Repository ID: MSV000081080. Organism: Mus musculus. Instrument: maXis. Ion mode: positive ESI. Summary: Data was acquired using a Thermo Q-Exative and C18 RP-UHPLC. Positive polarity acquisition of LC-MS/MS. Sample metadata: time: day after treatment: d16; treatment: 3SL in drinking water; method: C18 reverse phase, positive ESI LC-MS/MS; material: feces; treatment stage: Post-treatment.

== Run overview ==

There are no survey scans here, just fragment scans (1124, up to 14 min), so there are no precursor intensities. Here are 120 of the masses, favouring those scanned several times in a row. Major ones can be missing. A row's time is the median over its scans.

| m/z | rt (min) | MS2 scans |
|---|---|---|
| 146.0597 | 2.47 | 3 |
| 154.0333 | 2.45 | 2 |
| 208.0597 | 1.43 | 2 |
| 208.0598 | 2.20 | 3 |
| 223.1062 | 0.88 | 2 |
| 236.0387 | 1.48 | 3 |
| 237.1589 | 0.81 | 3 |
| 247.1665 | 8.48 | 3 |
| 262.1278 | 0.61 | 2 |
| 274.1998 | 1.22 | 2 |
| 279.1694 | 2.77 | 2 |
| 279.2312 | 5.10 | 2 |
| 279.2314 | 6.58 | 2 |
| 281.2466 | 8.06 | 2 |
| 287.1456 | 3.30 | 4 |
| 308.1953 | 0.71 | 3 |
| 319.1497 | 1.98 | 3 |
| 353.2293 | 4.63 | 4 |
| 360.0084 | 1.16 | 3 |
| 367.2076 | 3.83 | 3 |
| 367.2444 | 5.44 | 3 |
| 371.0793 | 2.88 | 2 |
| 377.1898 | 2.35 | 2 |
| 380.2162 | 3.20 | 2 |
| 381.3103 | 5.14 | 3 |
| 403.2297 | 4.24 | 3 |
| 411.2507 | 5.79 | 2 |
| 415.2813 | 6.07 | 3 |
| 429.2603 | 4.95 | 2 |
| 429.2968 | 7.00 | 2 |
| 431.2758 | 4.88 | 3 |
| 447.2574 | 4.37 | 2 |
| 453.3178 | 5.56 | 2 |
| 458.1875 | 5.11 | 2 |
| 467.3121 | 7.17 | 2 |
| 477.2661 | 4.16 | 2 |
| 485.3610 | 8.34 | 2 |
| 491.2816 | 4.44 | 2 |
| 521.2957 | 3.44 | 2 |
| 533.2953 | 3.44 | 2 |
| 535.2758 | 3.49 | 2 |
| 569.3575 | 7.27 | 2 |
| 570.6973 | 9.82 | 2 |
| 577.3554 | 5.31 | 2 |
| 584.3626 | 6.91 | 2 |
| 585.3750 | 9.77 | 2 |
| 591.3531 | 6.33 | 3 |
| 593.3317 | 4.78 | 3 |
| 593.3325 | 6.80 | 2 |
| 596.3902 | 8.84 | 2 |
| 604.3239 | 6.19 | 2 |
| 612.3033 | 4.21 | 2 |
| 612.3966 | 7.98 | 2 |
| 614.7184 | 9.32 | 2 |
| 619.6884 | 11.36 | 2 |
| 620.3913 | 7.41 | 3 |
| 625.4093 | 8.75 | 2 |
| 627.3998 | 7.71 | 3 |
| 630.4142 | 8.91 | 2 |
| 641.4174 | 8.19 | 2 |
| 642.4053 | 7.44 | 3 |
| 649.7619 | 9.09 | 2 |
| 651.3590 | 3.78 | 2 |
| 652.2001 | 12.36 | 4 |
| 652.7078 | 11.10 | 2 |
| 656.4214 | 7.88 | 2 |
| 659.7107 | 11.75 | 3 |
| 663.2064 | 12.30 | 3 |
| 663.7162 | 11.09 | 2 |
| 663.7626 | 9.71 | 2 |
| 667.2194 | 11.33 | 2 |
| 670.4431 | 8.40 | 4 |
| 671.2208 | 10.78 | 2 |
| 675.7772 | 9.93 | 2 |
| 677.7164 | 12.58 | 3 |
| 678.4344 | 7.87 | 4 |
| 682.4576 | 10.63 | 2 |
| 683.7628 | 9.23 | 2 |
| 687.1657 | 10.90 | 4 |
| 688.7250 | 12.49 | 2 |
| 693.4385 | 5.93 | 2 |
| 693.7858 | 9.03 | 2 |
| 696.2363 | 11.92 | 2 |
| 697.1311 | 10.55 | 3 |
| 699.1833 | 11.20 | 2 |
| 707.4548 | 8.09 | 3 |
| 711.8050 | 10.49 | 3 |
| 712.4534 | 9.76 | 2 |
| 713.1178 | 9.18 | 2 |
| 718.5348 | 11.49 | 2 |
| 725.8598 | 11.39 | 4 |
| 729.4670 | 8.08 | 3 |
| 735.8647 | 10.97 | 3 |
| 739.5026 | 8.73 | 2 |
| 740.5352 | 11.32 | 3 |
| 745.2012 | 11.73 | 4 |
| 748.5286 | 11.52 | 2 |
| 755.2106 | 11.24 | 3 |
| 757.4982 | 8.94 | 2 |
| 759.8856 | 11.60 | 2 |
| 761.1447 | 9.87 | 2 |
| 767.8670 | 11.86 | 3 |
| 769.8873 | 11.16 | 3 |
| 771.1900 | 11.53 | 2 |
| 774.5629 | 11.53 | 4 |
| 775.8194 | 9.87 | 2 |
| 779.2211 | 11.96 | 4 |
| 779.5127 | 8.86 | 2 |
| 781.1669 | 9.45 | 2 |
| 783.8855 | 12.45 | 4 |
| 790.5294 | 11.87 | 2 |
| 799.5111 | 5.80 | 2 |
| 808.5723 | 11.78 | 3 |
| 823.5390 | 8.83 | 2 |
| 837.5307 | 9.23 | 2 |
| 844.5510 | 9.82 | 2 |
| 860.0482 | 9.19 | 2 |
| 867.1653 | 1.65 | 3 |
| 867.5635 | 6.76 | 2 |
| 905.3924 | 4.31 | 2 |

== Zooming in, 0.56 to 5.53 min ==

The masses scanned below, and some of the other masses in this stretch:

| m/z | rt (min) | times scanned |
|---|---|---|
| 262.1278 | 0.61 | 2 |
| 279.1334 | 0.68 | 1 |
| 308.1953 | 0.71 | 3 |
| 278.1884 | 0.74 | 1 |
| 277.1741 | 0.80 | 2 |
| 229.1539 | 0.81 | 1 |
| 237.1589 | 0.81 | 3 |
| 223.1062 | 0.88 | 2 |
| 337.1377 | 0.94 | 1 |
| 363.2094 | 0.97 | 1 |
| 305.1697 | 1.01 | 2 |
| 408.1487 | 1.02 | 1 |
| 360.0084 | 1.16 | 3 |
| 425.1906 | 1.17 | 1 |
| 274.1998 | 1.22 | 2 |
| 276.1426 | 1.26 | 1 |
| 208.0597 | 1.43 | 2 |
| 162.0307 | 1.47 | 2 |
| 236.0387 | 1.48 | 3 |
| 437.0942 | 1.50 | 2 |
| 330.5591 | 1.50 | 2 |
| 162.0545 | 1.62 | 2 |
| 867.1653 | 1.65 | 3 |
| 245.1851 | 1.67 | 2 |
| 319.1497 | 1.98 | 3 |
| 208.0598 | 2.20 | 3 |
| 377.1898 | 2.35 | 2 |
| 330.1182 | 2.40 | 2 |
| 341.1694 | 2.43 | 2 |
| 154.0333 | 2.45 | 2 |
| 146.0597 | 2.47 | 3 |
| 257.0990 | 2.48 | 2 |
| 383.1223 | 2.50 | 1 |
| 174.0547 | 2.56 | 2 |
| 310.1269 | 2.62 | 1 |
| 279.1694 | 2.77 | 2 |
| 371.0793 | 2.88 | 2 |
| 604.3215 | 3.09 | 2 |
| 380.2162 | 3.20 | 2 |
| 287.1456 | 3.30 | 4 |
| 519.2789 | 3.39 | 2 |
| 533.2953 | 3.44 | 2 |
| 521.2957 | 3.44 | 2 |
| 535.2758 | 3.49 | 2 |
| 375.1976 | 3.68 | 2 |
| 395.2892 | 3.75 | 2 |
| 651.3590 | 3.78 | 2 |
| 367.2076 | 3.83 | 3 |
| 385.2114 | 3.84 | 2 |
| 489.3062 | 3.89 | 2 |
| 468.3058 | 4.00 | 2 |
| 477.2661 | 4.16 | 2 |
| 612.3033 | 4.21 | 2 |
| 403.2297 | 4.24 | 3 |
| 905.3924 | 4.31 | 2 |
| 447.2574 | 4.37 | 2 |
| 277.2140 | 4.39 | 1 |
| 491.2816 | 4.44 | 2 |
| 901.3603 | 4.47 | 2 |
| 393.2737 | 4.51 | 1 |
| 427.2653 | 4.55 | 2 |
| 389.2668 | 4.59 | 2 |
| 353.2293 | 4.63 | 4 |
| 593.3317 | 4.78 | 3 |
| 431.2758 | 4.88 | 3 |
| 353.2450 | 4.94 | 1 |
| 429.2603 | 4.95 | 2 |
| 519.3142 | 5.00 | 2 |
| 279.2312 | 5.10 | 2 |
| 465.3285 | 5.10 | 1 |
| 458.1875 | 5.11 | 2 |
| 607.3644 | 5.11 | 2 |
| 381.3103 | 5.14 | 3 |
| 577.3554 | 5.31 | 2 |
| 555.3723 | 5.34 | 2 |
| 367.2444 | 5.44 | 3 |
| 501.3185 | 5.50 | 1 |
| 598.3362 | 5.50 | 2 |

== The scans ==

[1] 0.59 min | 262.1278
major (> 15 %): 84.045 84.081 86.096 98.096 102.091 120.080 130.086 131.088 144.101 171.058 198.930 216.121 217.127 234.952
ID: C11H20NO6+; most likely C11H19NO6 as [M+H]+. No structure assigned. Likely class: Carboxylic acids and derivatives.
Assigned peaks:
- 84.045 = C4H6NO+
- 84.081 = C5H10N+
- 86.096 = C5H12N+
- 98.096 = C6H12N+
- 102.091 = C5H12NO+
- 120.080 = C8H10N+
- 130.086 = C6H12NO2+
- 144.101 = C7H14NO2+
- 216.121 = C10H18NO4+

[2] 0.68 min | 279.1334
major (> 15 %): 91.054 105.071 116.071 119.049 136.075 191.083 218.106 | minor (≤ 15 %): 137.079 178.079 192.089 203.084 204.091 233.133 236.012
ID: C14H19N2O4+; most likely C14H18N2O4 as [M+H]+. No structure assigned. Likely class: Carboxylic acids and derivatives.
Assigned peaks:
- 91.054 = C7H7+
- 116.071 = C5H10NO2+
- 119.049 = C8H7O+
- 136.075 = C8H10NO+
- 191.083 = C10H11N2O2+

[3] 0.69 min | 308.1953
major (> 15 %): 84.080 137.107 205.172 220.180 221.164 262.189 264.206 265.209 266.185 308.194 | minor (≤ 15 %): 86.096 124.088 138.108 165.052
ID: Best ion formula, uncertain: C16H26N3O3+.
Assigned peaks:
- 84.080 = C5H10N+
- 86.096 = C5H12N+
- 137.107 = C8H13N2+
- 220.180 = C13H22N3+
- 221.164 = C13H21N2O+
- 262.189 = C15H24N3O+
- 264.206 = C15H26N3O+
- 266.185 = C14H24N3O2+
- 308.194 = C16H26N3O3+ precursor

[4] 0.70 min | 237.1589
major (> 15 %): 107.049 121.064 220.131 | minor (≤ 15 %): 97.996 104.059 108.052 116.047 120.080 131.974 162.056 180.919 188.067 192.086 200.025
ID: C13H21N2O2+; most likely C13H20N2O2 as [M+H]+. No structure assigned.
Assigned peaks:
- 107.049 = C7H7O+
- 120.080 = C8H10N+
- 121.064 = C8H9O+

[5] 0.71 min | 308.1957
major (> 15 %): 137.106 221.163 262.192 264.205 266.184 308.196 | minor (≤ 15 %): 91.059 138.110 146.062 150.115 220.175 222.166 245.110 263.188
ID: Best ion formula, uncertain: C16H26N3O3+.
Assigned peaks:
- 137.106 = C8H13N2+
- 262.192 = C15H24N3O+
- 264.205 = C15H26N3O+
- 266.184 = C14H24N3O2+
- 308.196 = C16H26N3O3+ precursor

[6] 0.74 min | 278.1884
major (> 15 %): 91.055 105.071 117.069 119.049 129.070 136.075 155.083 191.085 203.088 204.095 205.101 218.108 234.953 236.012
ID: Ion formula C20H24N+; adduct and structure open. Some main peaks are unassigned, so the spectrum may be mixed.

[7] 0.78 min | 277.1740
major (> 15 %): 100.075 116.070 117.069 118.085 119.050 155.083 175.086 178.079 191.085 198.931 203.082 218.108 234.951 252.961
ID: Low-mass fragments fit 118.085 C5H12NO2+, 116.070 C5H10NO2+.

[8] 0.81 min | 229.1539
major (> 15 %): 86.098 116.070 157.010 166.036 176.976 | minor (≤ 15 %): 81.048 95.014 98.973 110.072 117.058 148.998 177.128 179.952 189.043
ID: Ion formula C11H21N2O3+; adduct and structure open. This scan alone may not settle the call. Some main peaks are unassigned, so the spectrum may be mixed.

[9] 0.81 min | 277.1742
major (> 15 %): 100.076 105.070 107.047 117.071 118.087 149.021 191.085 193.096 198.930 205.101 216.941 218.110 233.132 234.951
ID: Low-mass fragments fit 118.087 C5H12NO2+, 105.070 C8H9+.

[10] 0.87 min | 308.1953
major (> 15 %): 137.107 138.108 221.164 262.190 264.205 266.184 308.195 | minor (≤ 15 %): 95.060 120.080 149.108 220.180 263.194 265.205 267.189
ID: C16H26N3O3+; most likely C16H25N3O3 as [M+H]+. No structure assigned. This scan alone may not settle the call.
Assigned peaks:
- 95.060 = C5H7N2+
- 120.080 = C8H10N+
- 137.107 = C8H13N2+
- 149.108 = C9H13N2+
- 220.180 = C13H22N3+
- 221.164 = C13H21N2O+
- 262.190 = C15H24N3O+
- 264.205 = C15H26N3O+
- 266.184 = C14H24N3O2+
- 308.195 = C16H26N3O3+ precursor

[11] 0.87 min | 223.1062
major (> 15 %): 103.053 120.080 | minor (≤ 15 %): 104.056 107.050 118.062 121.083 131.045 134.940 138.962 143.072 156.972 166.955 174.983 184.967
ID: Best ion formula, uncertain: C11H15N2O3+.
Assigned peaks:
- 103.053 = C8H7+
- 107.050 = C7H7O+
- 120.080 = C8H10N+
- 131.045 = C4H7N2O3+
Structure candidates for C11H14N2O3 [M+H]+, most likely first:
- Glycyl-phenylalanine, NCC(=O)NC(Cc1ccccc1)C(=O)O: 0.17
- not listed: 0.83

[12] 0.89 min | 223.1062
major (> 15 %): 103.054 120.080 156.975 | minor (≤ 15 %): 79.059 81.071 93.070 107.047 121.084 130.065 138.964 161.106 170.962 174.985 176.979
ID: C11H15N2O3+; most likely C11H14N2O3 as [M+H]+. No structure assigned. Likely class: Carboxylic acids and derivatives.
Assigned peaks:
- 81.071 = C6H9+
- 93.070 = C7H9+
- 103.054 = C8H7+
- 120.080 = C8H10N+
- 130.065 = C9H8N+
- 161.106 = C10H13N2+
Structure candidates for C11H14N2O3 [M+H]+, most likely first:
- Glycyl-phenylalanine, NCC(=O)NC(Cc1ccccc1)C(=O)O: 0.10
- not listed: 0.90

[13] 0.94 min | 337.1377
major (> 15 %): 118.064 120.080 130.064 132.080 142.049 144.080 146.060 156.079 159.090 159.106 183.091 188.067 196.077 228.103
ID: Best ion formula, uncertain: C16H21N2O6+.
Assigned peaks:
- 118.064 = C8H8N+
- 120.080 = C8H10N+
- 132.080 = C9H10N+
- 142.049 = C6H8NO3+
- 144.080 = C10H10N+
- 146.060 = C9H8NO+
- 156.079 = C11H10N+
- 159.090 = C10H11N2+
- 183.091 = C12H11N2+
- 196.077 = C13H10NO+
- 228.103 = C14H14NO2+

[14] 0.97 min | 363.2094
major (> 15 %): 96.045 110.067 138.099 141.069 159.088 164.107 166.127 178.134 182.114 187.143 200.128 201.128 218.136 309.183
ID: Best ion formula, uncertain: C16H31N2O7+. This scan alone may not settle the call.

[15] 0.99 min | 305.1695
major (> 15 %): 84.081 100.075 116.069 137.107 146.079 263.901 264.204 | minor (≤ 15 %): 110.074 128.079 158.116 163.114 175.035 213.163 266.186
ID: C13H25N2O6+; most likely C13H24N2O6 as [M+H]+. No structure assigned. This scan alone may not settle the call.
Assigned peaks:
- 84.081 = C5H10N+
- 100.075 = C5H10NO+
- 137.107 = C8H13N2+
- 158.116 = C8H16NO2+
- 175.035 = C5H7N2O5+

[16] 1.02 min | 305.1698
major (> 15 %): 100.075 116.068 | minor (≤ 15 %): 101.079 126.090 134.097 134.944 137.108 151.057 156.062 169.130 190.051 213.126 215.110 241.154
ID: C13H25N2O6+; most likely C13H24N2O6 as [M+H]+. No structure assigned. This scan alone may not settle the call.
Assigned peaks:
- 100.075 = C5H10NO+
- 126.090 = C7H12NO+
- 134.097 = C9H12N+
- 137.108 = C8H13N2+
- 241.154 = C12H21N2O3+

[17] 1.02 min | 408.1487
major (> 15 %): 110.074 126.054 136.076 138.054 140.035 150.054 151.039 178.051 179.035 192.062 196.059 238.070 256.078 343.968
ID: C16H26NO11+; most likely C16H25NO11 as [M+H]+. No structure assigned. This scan alone may not settle the call.
Assigned peaks:
- 126.054 = C6H8NO2+
- 136.076 = C8H10NO+
- 138.054 = C7H8NO2+
- 150.054 = C8H8NO2+
- 151.039 = C8H7O3+
- 179.035 = C9H7O4+
- 196.059 = C9H10NO4+

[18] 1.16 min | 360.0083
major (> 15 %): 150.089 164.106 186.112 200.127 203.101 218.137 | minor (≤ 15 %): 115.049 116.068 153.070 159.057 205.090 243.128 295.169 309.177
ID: Low-mass fragments fit 115.049 C4H7N2O2+.

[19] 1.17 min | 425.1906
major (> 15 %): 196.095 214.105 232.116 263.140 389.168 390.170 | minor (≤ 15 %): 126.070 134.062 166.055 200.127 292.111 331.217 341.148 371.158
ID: C20H29N2O8+; most likely C20H28N2O8 as [M+H]+. No structure assigned. Likely class: Carboxylic acids and derivatives. This scan alone may not settle the call.
Assigned peaks:
- 196.095 = C10H14NO3+
- 200.127 = C10H18NO3+
- 232.116 = C10H18NO5+
- 263.140 = C14H19N2O3+
- 341.148 = C19H21N2O4+
- 371.158 = C20H23N2O5+
- 389.168 = C20H25N2O6+
Structure candidates for C20H28N2O8 [M+H]+, most likely first:
- O=C(O)C(Cc1ccccc1)NC(=O)C1CCCN1CC(=O)C(O)C(O)C(O)CO (in silico): 0.16
- O=C(O)C(Cc1ccccc1)NC(=O)C1CCCN1CC1(O)OC(CO)C(O)C1O (in silico): 0.06
- not listed: 0.78

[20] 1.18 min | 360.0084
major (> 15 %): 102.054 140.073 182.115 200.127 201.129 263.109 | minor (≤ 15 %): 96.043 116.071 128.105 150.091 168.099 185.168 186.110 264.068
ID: Low-mass fragments fit 116.071 C5H10NO2+, 102.054 C4H8NO2+.

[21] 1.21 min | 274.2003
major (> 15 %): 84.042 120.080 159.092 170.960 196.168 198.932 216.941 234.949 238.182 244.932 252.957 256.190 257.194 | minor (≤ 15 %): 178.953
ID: Best ion formula, uncertain: C14H28NO4+. Some main peaks are unassigned, so the spectrum may be mixed.

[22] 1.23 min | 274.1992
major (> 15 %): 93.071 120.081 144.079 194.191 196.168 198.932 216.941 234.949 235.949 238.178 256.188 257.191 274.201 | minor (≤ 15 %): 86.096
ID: Best ion formula, uncertain: C14H28NO4+. This scan alone may not settle the call. Some main peaks are unassigned, so the spectrum may be mixed.

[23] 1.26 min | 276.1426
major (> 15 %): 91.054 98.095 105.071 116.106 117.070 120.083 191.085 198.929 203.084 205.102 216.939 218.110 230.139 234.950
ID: Best ion formula, uncertain: C12H22NO6+. This scan alone may not settle the call. Some main peaks are unassigned, so the spectrum may be mixed.

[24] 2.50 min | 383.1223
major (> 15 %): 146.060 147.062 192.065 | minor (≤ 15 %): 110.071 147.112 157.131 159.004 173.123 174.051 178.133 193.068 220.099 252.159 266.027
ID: Best ion formula, uncertain: C20H19N2O6+. This ion alone may not settle the call.
Assigned peaks:
- 146.060 = C9H8NO+
- 159.004 = C4H3N2O5+
- 192.065 = C10H10NO3+

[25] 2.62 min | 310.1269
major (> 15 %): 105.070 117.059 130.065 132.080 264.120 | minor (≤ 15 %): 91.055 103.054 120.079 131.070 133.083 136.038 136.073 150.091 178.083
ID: C15H20NO6+; most likely C15H19NO6 as [M+H]+. No structure assigned. Likely class: Carboxylic acids and derivatives.
Assigned peaks:
- 91.055 = C7H7+
- 103.054 = C8H7+
- 105.070 = C8H9+
- 130.065 = C9H8N+
- 132.080 = C9H10N+
- 136.038 = C7H6NO2+
- 150.091 = C9H12NO+

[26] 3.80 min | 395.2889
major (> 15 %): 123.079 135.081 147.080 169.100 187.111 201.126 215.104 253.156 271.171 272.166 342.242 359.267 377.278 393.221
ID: Best ion formula, uncertain: C22H39N2O4+.
Assigned peaks:
- 123.079 = C8H11O+
- 135.081 = C9H11O+
- 147.080 = C10H11O+
- 169.100 = C13H13+
- 187.111 = C13H15O+
- 201.126 = C14H17O+
- 253.156 = C13H21N2O3+
- 342.242 = C22H32NO2+
- 359.267 = C22H35N2O2+
- 377.278 = C22H37N2O3+

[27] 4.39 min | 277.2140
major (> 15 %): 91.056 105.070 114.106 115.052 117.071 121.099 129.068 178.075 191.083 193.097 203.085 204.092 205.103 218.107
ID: Unassigned.

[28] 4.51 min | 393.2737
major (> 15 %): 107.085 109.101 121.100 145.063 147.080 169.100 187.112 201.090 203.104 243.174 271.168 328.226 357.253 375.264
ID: Best ion formula, uncertain: C22H37N2O4+.
Assigned peaks:
- 107.085 = C8H11+
- 109.101 = C8H13+
- 121.100 = C9H13+
- 145.063 = C10H9O+
- 147.080 = C10H11O+
- 169.100 = C13H13+
- 187.112 = C13H15O+
- 201.090 = C13H13O2+
- 243.174 = C17H23O+
- 328.226 = C21H30NO2+
- 357.253 = C22H33N2O2+
- 375.264 = C22H35N2O3+
Structure candidates for C22H36N2O4 [M+H]+, most likely first:
- CC12CCC(C(=O)NNC(=O)C34CCC(C)(C(O)C3)C4(C)C)(CC1O)C2(C)C: 0.16
- not listed: 0.84

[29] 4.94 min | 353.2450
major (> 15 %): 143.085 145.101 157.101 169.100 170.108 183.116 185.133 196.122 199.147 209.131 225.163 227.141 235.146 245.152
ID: Ion formula C24H33O2+; adduct and structure open. Likely class: Steroids and steroid derivatives. Possibly formed in the source.
Assigned peaks:
- 143.085 = C11H11+
- 145.101 = C11H13+
- 157.101 = C12H13+
- 169.100 = C13H13+
- 183.116 = C14H15+
- 185.133 = C14H17+
- 199.147 = C15H19+
- 209.131 = C16H17+
- 225.163 = C17H21+
- 227.141 = C16H19O+
- 235.146 = C18H19+
- 245.152 = C16H21O2+

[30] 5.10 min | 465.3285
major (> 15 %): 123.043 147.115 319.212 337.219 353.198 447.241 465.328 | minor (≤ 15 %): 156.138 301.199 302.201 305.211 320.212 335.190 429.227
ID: No confident match or formula.

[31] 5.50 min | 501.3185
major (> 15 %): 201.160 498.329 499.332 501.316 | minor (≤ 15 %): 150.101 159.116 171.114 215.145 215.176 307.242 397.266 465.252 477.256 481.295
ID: Low-mass fragments fit 159.116 C12H15+.

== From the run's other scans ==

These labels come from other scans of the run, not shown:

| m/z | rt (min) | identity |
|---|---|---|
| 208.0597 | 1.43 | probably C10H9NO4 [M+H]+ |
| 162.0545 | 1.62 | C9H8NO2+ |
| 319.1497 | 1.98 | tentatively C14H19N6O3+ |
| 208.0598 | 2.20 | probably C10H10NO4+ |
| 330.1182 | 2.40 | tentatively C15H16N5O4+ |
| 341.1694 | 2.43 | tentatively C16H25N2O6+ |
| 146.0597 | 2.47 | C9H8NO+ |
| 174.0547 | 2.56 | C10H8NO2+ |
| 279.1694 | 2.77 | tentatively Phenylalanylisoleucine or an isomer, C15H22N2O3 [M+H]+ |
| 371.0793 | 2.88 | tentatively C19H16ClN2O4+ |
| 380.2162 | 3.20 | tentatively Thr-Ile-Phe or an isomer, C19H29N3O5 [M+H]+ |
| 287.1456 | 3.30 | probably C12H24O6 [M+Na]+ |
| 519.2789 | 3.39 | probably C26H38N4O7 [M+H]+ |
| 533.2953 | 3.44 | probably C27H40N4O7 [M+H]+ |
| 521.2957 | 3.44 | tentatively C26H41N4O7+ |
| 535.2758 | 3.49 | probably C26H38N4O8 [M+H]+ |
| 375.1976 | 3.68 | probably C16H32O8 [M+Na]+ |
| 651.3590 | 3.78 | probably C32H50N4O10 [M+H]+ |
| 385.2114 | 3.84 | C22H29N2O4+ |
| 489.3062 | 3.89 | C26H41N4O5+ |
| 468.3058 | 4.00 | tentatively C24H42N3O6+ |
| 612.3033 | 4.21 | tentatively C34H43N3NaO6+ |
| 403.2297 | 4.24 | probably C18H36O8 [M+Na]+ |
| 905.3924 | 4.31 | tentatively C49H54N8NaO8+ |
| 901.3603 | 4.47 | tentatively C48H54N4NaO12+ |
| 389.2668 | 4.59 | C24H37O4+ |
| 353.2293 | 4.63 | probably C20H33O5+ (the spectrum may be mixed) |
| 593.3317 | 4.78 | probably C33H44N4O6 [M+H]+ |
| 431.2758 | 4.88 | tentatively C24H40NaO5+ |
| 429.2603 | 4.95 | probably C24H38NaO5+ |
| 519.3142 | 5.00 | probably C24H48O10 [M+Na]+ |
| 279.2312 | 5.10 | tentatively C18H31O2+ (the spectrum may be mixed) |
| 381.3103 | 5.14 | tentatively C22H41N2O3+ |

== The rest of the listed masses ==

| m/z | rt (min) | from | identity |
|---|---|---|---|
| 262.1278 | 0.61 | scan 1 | probably C11H19NO6 [M+H]+ |
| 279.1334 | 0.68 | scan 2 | probably C14H18N2O4 [M+H]+ |
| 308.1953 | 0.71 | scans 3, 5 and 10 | probably C16H25N3O3 [M+H]+ |
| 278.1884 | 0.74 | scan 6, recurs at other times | probably C20H24N+ (the spectrum may be mixed) (perhaps background, or a peak's tail) |
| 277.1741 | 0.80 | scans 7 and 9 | no label |
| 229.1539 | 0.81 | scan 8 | probably C11H21N2O3+ (the spectrum may be mixed) |
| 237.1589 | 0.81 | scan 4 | probably C13H20N2O2 [M+H]+ |
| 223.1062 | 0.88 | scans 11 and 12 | probably C11H14N2O3 [M+H]+ |
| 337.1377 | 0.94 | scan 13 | tentatively C16H21N2O6+ |
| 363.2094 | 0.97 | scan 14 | tentatively C16H31N2O7+ |
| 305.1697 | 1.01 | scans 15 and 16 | probably C13H24N2O6 [M+H]+ |
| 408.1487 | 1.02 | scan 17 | probably C16H25NO11 [M+H]+ |
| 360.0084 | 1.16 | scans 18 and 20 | no label |
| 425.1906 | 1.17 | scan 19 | probably C20H28N2O8 [M+H]+ |
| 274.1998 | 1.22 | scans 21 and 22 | tentatively C14H28NO4+ (the spectrum may be mixed) |
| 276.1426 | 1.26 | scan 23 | tentatively C12H22NO6+ (the spectrum may be mixed) |
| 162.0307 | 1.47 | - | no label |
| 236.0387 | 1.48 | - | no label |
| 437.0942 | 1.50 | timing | probably [2M+Na]+ of the molecule that gives 208.0597 (C10H9NO4) |
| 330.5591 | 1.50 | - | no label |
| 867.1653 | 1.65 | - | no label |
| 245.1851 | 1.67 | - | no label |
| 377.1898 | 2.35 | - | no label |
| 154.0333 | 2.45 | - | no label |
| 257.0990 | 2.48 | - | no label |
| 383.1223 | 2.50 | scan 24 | tentatively C20H19N2O6+ |
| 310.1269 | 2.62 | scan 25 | probably C15H19NO6 [M+H]+ |
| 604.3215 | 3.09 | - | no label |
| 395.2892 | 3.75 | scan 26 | tentatively C22H39N2O4+ |
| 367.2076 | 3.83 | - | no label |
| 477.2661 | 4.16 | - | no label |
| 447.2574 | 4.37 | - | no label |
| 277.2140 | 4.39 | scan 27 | no label |
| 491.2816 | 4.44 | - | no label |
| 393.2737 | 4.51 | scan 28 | tentatively C22H37N2O4+ |
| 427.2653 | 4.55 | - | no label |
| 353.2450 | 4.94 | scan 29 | C24H33O2+ |
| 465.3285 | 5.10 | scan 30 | no label |
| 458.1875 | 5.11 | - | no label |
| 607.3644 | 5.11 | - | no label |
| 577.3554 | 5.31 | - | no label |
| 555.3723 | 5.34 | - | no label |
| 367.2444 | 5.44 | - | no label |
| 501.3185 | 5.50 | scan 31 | no label |
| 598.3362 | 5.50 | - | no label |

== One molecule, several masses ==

- At 1.43 min, 2 masses probably come from one molecule, C10H9NO4: 208.0597 [M+H]+ and 437.0942 [2M+Na]+.